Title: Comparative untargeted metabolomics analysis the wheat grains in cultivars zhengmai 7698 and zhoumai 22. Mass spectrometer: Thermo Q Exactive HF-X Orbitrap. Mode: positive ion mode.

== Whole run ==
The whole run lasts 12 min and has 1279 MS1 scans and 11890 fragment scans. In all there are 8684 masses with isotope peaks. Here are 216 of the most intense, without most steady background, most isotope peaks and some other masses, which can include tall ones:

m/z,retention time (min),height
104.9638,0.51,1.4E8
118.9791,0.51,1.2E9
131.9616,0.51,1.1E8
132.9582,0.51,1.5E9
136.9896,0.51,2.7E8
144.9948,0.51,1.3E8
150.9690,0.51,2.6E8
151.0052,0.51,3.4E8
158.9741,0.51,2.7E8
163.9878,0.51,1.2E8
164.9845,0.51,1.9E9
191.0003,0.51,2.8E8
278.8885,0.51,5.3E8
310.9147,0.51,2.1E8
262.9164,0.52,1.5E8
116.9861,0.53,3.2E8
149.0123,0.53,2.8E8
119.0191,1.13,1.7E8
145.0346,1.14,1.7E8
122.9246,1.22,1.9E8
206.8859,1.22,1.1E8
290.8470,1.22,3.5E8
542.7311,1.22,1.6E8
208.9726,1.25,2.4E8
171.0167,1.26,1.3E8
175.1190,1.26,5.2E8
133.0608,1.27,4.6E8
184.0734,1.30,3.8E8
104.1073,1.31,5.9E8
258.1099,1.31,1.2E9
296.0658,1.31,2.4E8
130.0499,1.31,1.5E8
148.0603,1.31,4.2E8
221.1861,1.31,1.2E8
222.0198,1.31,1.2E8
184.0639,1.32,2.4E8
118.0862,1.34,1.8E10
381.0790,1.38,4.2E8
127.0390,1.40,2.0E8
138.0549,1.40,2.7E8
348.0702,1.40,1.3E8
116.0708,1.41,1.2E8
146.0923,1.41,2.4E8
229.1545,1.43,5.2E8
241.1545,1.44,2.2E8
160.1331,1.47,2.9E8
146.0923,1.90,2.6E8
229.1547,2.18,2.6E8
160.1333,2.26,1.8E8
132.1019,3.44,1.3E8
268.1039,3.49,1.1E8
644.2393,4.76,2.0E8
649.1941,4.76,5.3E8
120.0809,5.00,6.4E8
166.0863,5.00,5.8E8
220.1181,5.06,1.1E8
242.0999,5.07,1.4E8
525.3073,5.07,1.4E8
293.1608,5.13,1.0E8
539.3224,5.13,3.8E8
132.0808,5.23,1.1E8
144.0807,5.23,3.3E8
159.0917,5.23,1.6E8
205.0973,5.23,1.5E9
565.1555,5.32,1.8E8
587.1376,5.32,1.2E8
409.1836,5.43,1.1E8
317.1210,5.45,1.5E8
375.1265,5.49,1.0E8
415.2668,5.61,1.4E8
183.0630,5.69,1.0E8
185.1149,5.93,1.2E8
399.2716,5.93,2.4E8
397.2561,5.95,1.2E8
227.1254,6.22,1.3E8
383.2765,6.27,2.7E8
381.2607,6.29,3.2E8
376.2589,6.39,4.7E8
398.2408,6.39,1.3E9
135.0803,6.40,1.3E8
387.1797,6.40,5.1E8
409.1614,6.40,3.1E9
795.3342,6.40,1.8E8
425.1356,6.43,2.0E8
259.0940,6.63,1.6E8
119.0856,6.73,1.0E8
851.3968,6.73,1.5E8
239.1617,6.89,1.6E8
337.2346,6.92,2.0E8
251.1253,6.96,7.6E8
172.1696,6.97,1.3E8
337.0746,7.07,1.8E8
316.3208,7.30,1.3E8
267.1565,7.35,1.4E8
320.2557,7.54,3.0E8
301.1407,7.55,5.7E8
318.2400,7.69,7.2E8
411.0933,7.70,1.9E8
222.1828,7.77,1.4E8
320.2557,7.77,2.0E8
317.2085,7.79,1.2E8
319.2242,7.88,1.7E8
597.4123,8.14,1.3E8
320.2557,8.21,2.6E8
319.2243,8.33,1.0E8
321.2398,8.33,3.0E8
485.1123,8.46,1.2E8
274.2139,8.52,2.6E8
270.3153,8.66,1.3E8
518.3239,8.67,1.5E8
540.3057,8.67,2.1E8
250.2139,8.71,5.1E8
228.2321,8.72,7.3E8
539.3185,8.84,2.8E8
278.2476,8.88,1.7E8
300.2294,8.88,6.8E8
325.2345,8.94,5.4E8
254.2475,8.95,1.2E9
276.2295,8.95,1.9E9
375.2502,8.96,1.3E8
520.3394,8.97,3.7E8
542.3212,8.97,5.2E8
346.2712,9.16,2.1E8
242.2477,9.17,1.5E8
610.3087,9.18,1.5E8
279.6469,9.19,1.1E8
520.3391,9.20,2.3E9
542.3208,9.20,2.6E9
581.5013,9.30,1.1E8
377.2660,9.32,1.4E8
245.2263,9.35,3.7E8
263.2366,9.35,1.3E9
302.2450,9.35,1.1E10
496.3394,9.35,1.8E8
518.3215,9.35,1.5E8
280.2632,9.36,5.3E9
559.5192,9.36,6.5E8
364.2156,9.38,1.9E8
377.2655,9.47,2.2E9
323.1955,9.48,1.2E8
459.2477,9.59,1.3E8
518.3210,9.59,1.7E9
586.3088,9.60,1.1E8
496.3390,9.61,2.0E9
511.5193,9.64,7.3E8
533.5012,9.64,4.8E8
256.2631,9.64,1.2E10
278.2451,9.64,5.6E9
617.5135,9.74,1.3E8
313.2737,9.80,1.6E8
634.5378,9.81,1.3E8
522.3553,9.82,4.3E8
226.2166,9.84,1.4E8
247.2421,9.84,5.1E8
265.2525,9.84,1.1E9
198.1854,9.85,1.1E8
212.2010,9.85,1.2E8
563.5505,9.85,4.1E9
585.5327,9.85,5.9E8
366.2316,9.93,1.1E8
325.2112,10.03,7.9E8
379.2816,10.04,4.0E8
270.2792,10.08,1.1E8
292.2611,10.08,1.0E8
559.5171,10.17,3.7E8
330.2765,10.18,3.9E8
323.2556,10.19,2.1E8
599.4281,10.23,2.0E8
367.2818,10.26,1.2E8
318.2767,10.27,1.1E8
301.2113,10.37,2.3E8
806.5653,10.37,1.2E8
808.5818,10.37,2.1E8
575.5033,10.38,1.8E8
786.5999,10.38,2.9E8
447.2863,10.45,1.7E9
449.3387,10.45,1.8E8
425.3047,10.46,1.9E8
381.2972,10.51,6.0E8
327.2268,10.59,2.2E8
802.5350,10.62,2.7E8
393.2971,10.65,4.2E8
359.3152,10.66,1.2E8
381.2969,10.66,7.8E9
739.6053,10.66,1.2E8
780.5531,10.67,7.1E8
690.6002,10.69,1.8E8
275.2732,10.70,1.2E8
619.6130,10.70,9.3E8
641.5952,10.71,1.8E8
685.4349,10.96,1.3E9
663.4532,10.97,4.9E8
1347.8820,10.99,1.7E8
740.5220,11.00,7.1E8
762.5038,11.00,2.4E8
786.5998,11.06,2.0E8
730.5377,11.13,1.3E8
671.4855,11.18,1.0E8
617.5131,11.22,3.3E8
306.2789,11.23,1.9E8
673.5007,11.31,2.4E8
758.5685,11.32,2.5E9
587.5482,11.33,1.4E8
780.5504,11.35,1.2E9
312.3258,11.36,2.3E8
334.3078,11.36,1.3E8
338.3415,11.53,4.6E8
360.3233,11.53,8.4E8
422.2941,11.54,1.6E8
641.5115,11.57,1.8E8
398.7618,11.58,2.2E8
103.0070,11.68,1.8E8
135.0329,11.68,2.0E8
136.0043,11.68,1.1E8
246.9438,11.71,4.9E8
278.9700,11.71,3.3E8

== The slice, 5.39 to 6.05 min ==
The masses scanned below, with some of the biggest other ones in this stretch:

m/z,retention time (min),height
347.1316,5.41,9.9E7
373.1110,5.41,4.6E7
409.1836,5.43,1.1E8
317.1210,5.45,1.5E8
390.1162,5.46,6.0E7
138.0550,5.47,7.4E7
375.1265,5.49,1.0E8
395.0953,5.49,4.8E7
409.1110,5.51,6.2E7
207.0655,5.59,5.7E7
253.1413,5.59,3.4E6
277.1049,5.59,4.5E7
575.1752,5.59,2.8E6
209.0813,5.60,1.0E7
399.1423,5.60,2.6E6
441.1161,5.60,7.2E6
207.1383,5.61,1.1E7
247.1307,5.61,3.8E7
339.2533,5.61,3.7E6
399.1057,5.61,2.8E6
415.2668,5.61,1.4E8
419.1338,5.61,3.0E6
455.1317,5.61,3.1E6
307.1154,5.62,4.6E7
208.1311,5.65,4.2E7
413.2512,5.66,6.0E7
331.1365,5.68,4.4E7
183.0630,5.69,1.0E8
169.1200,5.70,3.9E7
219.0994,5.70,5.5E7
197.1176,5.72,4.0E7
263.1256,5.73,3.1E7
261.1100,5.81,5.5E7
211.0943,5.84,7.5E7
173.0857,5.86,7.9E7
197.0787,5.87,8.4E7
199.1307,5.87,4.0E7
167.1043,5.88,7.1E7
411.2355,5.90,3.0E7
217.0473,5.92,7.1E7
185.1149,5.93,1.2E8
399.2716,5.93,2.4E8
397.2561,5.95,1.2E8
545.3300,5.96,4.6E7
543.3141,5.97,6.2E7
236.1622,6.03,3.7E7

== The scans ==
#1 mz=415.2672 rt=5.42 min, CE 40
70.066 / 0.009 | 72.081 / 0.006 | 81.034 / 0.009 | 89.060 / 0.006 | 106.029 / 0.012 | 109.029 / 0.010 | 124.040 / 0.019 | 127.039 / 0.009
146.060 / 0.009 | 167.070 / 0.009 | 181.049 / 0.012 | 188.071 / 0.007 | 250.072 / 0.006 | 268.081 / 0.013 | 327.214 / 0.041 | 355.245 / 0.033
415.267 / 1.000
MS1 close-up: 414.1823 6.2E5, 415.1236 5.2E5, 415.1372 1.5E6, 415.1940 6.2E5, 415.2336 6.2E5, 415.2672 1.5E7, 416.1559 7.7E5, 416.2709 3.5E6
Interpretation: By mass alone: 124.040 C6H6NO2+, 109.029 C6H5O2+, 89.060 C4H9O2+, 81.034 C5H5O+, 72.081 C4H10N+, 70.066 C4H8N+. Commonly read as 89.060 (polyethylene glycol unit), 70.066 (proline immonium), though other structures fit.

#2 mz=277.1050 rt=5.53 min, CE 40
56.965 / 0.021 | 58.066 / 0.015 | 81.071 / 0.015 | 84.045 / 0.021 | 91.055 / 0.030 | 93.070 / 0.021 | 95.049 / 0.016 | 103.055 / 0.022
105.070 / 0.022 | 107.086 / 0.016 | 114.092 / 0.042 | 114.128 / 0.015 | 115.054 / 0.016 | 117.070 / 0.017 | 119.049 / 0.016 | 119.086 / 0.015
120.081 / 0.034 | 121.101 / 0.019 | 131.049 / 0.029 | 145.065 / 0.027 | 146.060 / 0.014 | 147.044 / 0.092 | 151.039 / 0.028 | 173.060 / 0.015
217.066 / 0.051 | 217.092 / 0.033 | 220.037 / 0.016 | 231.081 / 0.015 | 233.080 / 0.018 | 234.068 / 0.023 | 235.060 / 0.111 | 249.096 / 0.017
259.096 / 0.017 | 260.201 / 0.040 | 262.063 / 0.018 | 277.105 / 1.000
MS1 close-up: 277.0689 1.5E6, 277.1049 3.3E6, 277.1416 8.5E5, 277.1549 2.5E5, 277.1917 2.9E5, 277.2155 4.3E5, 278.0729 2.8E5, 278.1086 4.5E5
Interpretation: Mass differences fit C3H6 to 235.060. By mass alone: 121.101 C9H13+, 120.081 C8H10N+, 119.086 C9H11+, 117.070 C9H9+, 115.054 C9H7+, 114.128 C7H16N+, 114.092 C6H12NO+, 107.086 C8H11+, 105.070 C8H9+, 103.055 C8H7+, 95.049 C6H7O+, 93.070 C7H9+, 91.055 C7H7+, 84.045 C4H6NO+, 81.071 C6H9+, 58.066 C3H8N+. Commonly read as 120.081 (phenylalanine immonium), 91.055 (benzyl or tropylium), 84.045 (glutamate or glutamine fragment), though other structures fit. The spectrum may be mixed.

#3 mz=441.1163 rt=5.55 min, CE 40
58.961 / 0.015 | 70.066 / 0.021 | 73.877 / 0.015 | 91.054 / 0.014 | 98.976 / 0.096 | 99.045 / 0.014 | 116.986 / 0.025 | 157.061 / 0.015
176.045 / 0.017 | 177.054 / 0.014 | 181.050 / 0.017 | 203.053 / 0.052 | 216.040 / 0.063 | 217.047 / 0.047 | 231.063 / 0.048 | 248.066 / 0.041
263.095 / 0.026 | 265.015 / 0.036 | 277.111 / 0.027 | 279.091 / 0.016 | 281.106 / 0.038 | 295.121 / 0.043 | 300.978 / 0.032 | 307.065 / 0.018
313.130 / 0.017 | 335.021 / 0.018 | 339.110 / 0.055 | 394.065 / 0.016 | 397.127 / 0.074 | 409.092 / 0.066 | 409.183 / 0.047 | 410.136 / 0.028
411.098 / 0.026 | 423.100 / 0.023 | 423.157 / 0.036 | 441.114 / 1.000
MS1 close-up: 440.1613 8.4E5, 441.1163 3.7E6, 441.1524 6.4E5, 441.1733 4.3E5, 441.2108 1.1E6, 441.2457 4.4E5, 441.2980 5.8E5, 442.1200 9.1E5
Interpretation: Mass differences fit CH4O to 409.092, CO2 to 397.127. By mass alone: 157.061 C6H9N2O3+, 99.045 C5H7O2+, 91.054 C7H7+, 70.066 C4H8N+. Commonly read as 70.066 (proline immonium), though other structures fit.

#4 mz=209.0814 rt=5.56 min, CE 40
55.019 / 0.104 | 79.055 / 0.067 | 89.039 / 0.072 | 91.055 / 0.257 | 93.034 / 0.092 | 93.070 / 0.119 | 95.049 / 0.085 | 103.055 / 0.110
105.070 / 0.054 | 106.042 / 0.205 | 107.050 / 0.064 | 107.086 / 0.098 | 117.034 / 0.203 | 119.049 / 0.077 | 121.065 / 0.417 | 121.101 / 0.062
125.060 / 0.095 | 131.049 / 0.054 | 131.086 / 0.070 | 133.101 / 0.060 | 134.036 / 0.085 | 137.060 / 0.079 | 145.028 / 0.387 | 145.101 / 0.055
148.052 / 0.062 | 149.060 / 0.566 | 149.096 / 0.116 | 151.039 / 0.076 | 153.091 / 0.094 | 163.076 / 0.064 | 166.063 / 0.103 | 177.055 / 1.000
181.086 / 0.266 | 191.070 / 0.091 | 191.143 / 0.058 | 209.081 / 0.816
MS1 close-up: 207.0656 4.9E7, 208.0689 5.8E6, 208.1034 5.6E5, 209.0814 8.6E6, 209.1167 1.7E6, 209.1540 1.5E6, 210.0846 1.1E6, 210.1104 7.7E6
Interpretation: Level 3: C11H12O4 | [M+H]+ | Sinapaldehyde or isomer | c1c(C=CC=O)cc(OC)c(O)c1OC.
Fragment ions:
- 209.081 = C11H13O4+ (precursor)
- 191.070 = C11H11O3+ (H2O lost)
- 181.086 = C10H13O3+ (CO lost)
- 177.055 = C10H9O3+ (CH4O lost)
- 166.063 = C9H10O3+•
- 163.076 = C10H11O2+ (CH2O2 lost)
- 151.039 = C8H7O3+ (C3H6O lost)
- 149.060 = C9H9O2+ (C2H4O2 lost)
- 145.028 = C9H5O2+
- 137.060 = C8H9O2+ (C3H4O2 lost)
- 131.049 = C9H7O+ (C2H6O3 lost)
- 121.065 = C8H9O+ (C3H4O3 lost)
- 119.049 = C8H7O+ (C3H6O3 lost)
- 117.034 = C8H5O+ (C3H8O3 lost)
- 107.050 = C7H7O+ (C4H6O3 lost)
- 106.042 = C7H6O+•
- 103.055 = C8H7+ (C3H6O4 lost)
- 93.070 = C7H9+ (C4H4O4 lost)
- 93.034 = C6H5O+ (C5H8O3 lost)
- 91.055 = C7H7+ (C4H6O4 lost)
- 89.039 = C7H5+ (C4H8O4 lost)

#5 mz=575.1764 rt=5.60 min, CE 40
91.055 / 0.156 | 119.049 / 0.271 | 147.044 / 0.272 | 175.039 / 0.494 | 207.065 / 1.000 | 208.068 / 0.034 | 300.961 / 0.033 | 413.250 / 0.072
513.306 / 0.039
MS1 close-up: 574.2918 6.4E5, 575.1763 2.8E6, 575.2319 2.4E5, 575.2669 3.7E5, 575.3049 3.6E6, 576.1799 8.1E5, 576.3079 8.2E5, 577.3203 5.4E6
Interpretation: [M+H]+ of C28H30O13; a weak lead is COC(=O)C1(O)CC(OC(=O)C=Cc2ccc(O)c(O)c2)C(O)C(OC(=O)C=Cc2cc(OC)c(O)c(OC)c2)C1 or something close to it. The spectrum may be mixed.
Fragment ions:
- 207.065 = C11H11O4+
- 175.039 = C10H7O3+
- 147.044 = C9H7O2+
- 119.049 = C8H7O+
- 91.055 = C7H7+

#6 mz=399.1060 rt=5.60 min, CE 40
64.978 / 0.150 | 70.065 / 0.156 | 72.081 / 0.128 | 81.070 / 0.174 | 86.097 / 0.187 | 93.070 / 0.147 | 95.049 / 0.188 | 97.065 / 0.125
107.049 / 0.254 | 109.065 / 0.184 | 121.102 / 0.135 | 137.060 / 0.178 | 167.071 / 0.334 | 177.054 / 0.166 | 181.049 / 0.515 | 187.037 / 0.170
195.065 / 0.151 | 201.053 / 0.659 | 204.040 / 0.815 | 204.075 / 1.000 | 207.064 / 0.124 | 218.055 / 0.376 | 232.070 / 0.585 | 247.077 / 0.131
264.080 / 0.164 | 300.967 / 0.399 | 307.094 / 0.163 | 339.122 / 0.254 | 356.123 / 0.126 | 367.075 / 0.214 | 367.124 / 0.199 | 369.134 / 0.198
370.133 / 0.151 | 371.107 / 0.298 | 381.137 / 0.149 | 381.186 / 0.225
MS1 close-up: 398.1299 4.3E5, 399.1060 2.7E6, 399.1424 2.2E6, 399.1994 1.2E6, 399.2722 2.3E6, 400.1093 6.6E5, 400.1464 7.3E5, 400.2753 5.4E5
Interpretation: By mass alone: 121.102 C9H13+, 95.049 C6H7O+, 93.070 C7H9+, 86.097 C5H12N+, 81.070 C6H9+, 72.081 C4H10N+, 70.065 C4H8N+. Commonly read as 86.097 (leucine or isoleucine immonium), 70.065 (proline immonium), though other structures fit. The spectrum may be mixed.

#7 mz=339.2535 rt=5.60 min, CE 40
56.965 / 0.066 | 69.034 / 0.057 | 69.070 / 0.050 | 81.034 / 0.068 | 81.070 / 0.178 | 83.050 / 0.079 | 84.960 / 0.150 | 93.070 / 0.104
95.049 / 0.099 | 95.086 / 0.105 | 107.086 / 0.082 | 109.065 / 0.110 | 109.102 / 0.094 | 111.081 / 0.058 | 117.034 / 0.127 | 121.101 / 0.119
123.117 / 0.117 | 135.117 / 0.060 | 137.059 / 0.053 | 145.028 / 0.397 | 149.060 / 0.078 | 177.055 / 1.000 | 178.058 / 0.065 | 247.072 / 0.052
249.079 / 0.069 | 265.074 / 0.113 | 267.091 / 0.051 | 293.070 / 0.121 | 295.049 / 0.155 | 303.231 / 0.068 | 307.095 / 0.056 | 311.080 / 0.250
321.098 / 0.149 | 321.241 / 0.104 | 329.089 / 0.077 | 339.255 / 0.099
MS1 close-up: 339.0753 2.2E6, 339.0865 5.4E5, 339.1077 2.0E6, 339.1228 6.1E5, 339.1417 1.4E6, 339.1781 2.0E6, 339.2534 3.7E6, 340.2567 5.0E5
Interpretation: The ion is C20H35O4+. This ion alone may not settle the call. The spectrum may be mixed.

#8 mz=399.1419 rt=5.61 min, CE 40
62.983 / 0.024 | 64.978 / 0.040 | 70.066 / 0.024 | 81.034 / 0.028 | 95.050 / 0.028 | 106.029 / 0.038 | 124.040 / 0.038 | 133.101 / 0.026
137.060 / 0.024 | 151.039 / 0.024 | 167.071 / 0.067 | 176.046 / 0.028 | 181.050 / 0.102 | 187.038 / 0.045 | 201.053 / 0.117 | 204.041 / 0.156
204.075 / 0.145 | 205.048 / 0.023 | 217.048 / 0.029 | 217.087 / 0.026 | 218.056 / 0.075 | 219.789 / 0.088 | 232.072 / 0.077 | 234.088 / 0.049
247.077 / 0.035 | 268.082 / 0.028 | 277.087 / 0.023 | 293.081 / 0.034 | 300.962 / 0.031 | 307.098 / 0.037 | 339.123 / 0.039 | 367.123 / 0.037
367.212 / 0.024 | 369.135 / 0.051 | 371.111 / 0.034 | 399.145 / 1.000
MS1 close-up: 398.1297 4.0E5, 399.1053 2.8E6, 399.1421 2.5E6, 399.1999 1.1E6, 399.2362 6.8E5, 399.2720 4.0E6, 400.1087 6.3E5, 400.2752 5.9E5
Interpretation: By mass alone: 167.071 C9H11O3+, 133.101 C10H13+, 124.040 C6H6NO2+, 95.050 C6H7O+, 81.034 C5H5O+, 70.066 C4H8N+. Commonly read as 70.066 (proline immonium), though other structures fit. The spectrum may be mixed.

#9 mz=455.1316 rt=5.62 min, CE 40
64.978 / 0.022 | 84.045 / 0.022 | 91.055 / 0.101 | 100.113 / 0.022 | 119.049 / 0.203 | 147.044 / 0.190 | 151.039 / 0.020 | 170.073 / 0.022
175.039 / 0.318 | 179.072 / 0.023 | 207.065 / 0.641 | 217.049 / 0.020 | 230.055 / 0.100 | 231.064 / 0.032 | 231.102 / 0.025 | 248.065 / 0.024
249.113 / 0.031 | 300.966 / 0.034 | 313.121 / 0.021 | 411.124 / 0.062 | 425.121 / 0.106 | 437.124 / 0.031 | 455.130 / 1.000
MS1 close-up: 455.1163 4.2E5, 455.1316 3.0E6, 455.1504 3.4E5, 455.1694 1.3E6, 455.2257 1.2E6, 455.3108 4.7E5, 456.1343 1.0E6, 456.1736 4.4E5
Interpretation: Tentative composition C22H24NaO9+. This ion alone may not settle the call. The spectrum may be mixed.
Fragment ions:
- 455.130 = C22H24NaO9+ (precursor)
- 425.121 = C21H22NaO8+ (CH2O lost)
- 249.113 = C14H17O4+
- 231.064 = C11H12NaO4+
- 230.055 = C11H11NaO4+•
- 207.065 = C11H11O4+
- 175.039 = C10H7O3+
- 147.044 = C9H7O2+
- 119.049 = C8H7O+
- 91.055 = C7H7+

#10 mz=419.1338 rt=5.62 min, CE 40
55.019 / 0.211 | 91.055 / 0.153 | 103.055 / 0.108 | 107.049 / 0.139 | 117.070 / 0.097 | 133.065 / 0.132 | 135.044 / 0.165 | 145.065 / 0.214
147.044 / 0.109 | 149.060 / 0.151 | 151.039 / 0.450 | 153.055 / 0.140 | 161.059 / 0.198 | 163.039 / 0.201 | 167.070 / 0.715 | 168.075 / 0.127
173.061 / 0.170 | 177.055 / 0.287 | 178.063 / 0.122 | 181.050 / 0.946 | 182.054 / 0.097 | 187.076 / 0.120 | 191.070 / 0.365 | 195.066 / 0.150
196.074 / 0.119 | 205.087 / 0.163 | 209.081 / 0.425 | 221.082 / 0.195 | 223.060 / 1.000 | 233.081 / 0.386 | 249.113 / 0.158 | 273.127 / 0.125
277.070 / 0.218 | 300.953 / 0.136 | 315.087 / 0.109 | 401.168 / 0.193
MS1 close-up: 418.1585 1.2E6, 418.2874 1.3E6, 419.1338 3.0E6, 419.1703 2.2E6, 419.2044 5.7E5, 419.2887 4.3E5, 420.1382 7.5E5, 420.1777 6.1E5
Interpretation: Likely formula C21H22O9 ([M+H]+, ion C21H23O9+). The spectrum may be mixed.
Fragment ions:
- 315.087 = C17H15O6+ (C4H8O3 lost)
- 273.127 = C20H17O+
- 249.113 = C14H17O4+ (C7H6O5 lost)
- 233.081 = C13H13O4+ (C8H10O5 lost)
- 223.060 = C11H11O5+ (C10H12O4 lost)
- 221.082 = C12H13O4+ (C9H10O5 lost)
- 209.081 = C11H13O4+
- 205.087 = C12H13O3+
- 196.074 = C10H12O4+•
- 195.066 = C10H11O4+
- 191.070 = C11H11O3+
- 187.076 = C12H11O2+
- 181.050 = C9H9O4+
- 178.063 = C10H10O3+•
- 177.055 = C10H9O3+
- 173.061 = C11H9O2+
- 167.070 = C9H11O3+
- 163.039 = C9H7O3+
- 161.059 = C10H9O2+
- 153.055 = C8H9O3+
- 151.039 = C8H7O3+
- 149.060 = C9H9O2+
- 147.044 = C9H7O2+
- 145.065 = C10H9O+
- 135.044 = C8H7O2+
- 133.065 = C9H9O+
- 117.070 = C9H9+
- 107.049 = C7H7O+
- 103.055 = C8H7+
- 91.055 = C7H7+
- 55.019 = C3H3O+

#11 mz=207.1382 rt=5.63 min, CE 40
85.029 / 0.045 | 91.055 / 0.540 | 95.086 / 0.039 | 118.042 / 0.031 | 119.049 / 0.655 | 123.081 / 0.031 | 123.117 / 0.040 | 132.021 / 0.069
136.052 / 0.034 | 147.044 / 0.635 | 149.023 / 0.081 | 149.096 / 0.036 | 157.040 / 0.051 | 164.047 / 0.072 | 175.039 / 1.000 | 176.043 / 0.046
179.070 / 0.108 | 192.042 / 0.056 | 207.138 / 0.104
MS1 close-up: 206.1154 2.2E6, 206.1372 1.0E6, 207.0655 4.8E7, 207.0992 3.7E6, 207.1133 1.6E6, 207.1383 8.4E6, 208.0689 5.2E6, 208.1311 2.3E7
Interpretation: Tentative composition C13H19O2+. The spectrum may be mixed.

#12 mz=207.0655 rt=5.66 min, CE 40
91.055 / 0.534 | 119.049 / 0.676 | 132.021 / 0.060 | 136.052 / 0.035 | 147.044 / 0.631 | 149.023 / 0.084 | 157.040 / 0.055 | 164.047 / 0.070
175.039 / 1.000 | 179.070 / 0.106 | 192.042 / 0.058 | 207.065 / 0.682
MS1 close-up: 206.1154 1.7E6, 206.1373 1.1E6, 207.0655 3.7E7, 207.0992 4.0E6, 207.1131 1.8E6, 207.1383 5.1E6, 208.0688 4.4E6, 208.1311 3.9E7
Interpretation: The ion is C11H11O4+.
Fragment ions:
- 207.065 = C11H11O4+ (precursor)
- 179.070 = C10H11O3+ (CO lost)
- 175.039 = C10H7O3+ (CH4O lost)
- 149.023 = C8H5O3+ (C3H6O lost)
- 147.044 = C9H7O2+ (C2H4O2 lost)
- 119.049 = C8H7O+ (C3H4O3 lost)
- 91.055 = C7H7+ (C4H4O4 lost)

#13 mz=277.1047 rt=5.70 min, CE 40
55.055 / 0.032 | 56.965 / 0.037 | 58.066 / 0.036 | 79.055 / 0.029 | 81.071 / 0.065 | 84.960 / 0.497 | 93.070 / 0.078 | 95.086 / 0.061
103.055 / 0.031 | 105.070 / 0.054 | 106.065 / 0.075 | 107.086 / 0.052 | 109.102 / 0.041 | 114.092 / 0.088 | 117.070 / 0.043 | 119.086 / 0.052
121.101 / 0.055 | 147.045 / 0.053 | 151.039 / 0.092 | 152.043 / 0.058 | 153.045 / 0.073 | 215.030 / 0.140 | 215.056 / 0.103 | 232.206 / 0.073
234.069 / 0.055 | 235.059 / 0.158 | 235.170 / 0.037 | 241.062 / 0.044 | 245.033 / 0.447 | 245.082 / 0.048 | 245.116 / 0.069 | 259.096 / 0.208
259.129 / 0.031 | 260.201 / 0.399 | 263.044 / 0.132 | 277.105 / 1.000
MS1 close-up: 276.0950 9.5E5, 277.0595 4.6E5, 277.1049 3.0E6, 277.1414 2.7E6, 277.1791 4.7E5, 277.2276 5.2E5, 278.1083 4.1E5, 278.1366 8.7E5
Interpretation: Tentative composition C13H18NaO5+. This spectrum alone may not be enough to confirm it. The spectrum may be mixed.

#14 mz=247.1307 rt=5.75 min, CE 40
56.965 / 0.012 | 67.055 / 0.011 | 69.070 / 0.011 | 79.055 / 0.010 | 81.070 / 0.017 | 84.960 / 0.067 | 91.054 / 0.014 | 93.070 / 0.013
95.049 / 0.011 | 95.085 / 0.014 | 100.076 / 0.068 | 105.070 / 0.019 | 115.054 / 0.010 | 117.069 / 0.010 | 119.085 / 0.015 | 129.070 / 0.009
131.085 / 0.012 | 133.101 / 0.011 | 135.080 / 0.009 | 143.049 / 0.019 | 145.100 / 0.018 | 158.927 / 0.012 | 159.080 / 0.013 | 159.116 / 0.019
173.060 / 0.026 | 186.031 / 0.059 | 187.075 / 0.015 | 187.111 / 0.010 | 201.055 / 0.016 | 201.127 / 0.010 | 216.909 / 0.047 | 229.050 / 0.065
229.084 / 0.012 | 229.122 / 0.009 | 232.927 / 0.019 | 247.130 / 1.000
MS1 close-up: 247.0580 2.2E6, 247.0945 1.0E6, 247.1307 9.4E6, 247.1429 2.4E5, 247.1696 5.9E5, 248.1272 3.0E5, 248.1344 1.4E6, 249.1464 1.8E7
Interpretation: Tentative composition C13H20NaO3+.

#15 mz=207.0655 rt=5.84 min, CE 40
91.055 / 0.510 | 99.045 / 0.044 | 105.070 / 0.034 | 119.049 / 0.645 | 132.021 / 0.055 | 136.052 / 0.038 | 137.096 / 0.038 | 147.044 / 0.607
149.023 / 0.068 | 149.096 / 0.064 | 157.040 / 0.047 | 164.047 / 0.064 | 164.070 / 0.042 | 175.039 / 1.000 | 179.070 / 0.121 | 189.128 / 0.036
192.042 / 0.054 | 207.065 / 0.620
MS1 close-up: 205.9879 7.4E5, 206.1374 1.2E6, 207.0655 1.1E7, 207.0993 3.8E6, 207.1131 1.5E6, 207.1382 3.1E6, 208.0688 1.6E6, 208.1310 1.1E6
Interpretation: The ion is C11H11O4+.
Fragment ions:
- 207.065 = C11H11O4+ (precursor)
- 179.070 = C10H11O3+ (CO lost)
- 175.039 = C10H7O3+ (CH4O lost)
- 149.023 = C8H5O3+ (C3H6O lost)
- 147.044 = C9H7O2+ (C2H4O2 lost)
- 119.049 = C8H7O+ (C3H4O3 lost)
- 99.045 = C5H7O2+ (C6H4O2 lost)
- 91.055 = C7H7+ (C4H4O4 lost)

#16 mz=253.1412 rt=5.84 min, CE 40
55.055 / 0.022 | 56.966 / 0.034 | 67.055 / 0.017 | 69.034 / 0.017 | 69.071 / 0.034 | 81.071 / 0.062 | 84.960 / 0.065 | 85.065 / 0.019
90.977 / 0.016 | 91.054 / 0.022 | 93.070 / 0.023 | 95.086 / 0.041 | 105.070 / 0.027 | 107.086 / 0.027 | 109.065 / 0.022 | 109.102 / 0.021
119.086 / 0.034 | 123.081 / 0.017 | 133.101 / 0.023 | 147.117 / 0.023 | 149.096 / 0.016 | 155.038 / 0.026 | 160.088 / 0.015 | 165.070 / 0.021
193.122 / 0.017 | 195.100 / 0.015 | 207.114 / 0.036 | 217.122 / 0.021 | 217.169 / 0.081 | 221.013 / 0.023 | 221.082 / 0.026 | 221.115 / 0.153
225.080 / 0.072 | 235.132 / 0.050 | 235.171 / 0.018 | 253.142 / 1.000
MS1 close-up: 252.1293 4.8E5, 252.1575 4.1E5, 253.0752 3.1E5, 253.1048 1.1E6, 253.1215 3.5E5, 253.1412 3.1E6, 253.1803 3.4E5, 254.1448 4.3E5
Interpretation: Likely formula C12H22O4 ([M+Na]+, ion C12H22NaO4+). A better scan would help confirm this.
Fragment ions:
- 253.142 = C12H22NaO4+ (precursor)
- 235.132 = C12H20NaO3+ (H2O lost)
- 221.115 = C11H18NaO3+ (CH4O lost)
- 195.100 = C9H16NaO3+ (C3H6O lost)
- 193.122 = C12H17O2+
- 149.096 = C10H13O+
- 147.117 = C11H15+
- 133.101 = C10H13+
- 123.081 = C8H11O+
- 119.086 = C9H11+
- 109.102 = C8H13+ (C4H9NaO4 lost)
- 109.065 = C7H9O+
- 107.086 = C8H11+
- 105.070 = C8H9+
- 95.086 = C7H11+ (C5H11NaO4 lost)
- 93.070 = C7H9+
- 91.054 = C7H7+
- 85.065 = C5H9O+ (C7H13NaO3 lost)
- 81.071 = C6H9+ (C6H13NaO4 lost)
- 69.071 = C5H9+ (C7H13NaO4 lost)
- 69.034 = C4H5O+ (C8H17NaO3 lost)
- 67.055 = C5H7+ (C7H15NaO4 lost)
- 55.055 = C4H7+ (C8H15NaO4 lost)

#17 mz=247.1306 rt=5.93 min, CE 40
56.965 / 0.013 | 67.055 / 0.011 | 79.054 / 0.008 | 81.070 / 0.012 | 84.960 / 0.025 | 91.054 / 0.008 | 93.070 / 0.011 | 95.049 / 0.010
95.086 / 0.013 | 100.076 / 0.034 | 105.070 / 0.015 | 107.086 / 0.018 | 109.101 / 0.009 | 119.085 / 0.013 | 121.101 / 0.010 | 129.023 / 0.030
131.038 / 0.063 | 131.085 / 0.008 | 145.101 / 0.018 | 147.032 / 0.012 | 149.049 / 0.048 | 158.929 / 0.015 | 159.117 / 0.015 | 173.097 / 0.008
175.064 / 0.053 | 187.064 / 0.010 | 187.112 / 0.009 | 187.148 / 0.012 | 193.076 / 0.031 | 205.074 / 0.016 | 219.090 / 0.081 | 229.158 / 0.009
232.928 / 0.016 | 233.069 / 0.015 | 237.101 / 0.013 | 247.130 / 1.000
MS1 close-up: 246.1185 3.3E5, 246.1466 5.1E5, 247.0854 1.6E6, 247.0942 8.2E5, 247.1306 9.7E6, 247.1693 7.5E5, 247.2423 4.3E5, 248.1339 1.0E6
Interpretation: Likely formula C13H20O3 ([M+Na]+, ion C13H20NaO3+).

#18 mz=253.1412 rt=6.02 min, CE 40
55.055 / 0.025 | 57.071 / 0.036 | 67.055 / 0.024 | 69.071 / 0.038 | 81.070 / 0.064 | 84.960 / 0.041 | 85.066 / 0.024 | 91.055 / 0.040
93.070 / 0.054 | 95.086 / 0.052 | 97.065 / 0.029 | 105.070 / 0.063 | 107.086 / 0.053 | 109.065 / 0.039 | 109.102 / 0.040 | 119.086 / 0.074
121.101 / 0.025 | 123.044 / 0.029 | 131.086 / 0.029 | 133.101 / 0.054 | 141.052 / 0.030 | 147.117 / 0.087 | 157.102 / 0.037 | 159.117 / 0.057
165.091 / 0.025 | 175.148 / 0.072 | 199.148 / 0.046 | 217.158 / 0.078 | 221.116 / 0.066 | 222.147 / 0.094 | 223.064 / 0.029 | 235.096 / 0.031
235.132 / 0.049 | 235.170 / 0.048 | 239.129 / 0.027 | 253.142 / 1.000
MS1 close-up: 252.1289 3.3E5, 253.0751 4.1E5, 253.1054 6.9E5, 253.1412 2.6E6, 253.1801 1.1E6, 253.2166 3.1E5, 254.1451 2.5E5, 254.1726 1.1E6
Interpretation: Likely formula C12H22O4 ([M+Na]+, ion C12H22NaO4+). The spectrum may be mixed.
Fragment ions:
- 253.142 = C12H22NaO4+ (precursor)
- 221.116 = C11H18NaO3+ (CH4O lost)
- 165.091 = C10H13O2+
- 159.117 = C12H15+
- 157.102 = C12H13+
- 147.117 = C11H15+
- 141.052 = C5H10NaO3+ (C7H12O lost)
- 133.101 = C10H13+
- 131.086 = C10H11+
- 123.044 = C7H7O2+
- 121.101 = C9H13+
- 119.086 = C9H11+
- 109.102 = C8H13+ (C4H9NaO4 lost)
- 109.065 = C7H9O+
- 107.086 = C8H11+
- 105.070 = C8H9+
- 97.065 = C6H9O+ (C6H13NaO3 lost)
- 95.086 = C7H11+ (C5H11NaO4 lost)
- 93.070 = C7H9+
- 91.055 = C7H7+
- 85.066 = C5H9O+ (C7H13NaO3 lost)
- 81.070 = C6H9+ (C6H13NaO4 lost)
- 69.071 = C5H9+ (C7H13NaO4 lost)
- 67.055 = C5H7+ (C7H15NaO4 lost)
- 57.071 = C4H9+ (C8H13NaO4 lost)
- 55.055 = C4H7+ (C8H15NaO4 lost)

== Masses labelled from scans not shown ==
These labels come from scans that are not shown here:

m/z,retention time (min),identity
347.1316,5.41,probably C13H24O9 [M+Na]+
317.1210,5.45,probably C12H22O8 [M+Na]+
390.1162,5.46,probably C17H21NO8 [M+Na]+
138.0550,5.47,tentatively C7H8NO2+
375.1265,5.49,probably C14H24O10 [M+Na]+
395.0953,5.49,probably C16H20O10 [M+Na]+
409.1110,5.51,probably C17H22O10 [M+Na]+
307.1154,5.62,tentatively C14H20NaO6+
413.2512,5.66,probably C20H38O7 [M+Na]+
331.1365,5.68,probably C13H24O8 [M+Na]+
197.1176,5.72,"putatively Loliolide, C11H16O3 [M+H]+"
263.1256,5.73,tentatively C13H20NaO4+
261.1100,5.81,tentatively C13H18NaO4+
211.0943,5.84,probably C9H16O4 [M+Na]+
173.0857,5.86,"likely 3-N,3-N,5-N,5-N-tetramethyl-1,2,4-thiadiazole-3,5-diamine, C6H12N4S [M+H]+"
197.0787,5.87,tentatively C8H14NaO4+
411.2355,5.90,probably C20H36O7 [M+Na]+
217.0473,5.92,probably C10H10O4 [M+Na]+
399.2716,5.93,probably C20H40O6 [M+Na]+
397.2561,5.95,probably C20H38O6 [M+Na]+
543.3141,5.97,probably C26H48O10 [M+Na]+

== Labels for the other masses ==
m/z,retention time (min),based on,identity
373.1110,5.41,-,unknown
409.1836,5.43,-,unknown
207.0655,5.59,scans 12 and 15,C11H11O4+
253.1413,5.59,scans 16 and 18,probably C12H22O4 [M+Na]+
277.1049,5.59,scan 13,tentatively C13H18NaO5+ (the spectrum may be mixed)
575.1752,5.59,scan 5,"tentatively COC(=O)C1(O)CC(OC(=O)C=Cc2ccc(O)c(O)c2)C(O)C(OC(=O)C=Cc2cc(OC)c(O)c(OC)c2)C1 or an isomer, C28H30O13 [M+H]+ (the spectrum may be mixed)"
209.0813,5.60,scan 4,"tentatively Sinapaldehyde or an isomer, C11H12O4 [M+H]+"
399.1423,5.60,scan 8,unknown
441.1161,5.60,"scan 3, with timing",probably [M+Na]+ of the molecule that gives 419.1338 (C21H22O9)
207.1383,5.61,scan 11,tentatively C13H19O2+ (the spectrum may be mixed)
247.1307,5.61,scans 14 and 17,probably C13H20O3 [M+Na]+
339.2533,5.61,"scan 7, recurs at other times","probably C20H35O4+ (the spectrum may be mixed) (perhaps background, or a peak's tail)"
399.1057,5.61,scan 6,unknown
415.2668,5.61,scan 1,unknown
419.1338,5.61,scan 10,probably C21H22O9 [M+H]+ (the spectrum may be mixed)
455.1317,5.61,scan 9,tentatively C22H24NaO9+ (the spectrum may be mixed)
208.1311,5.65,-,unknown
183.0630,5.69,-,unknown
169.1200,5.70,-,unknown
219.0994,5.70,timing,probably [M+Na]+ of the molecule that gives 197.1176 (putatively Loliolide)
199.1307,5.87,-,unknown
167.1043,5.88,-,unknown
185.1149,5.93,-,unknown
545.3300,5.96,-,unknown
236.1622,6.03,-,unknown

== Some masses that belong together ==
- At 5.61 min, 2 masses probably come from one molecule, C21H22O9: 419.1338 [M+H]+ and 441.1161 [M+Na]+.
- At 5.72 min, 2 masses probably come from one molecule, putatively Loliolide (C11H16O3): 197.1176 [M+H]+ and 219.0994 [M+Na]+.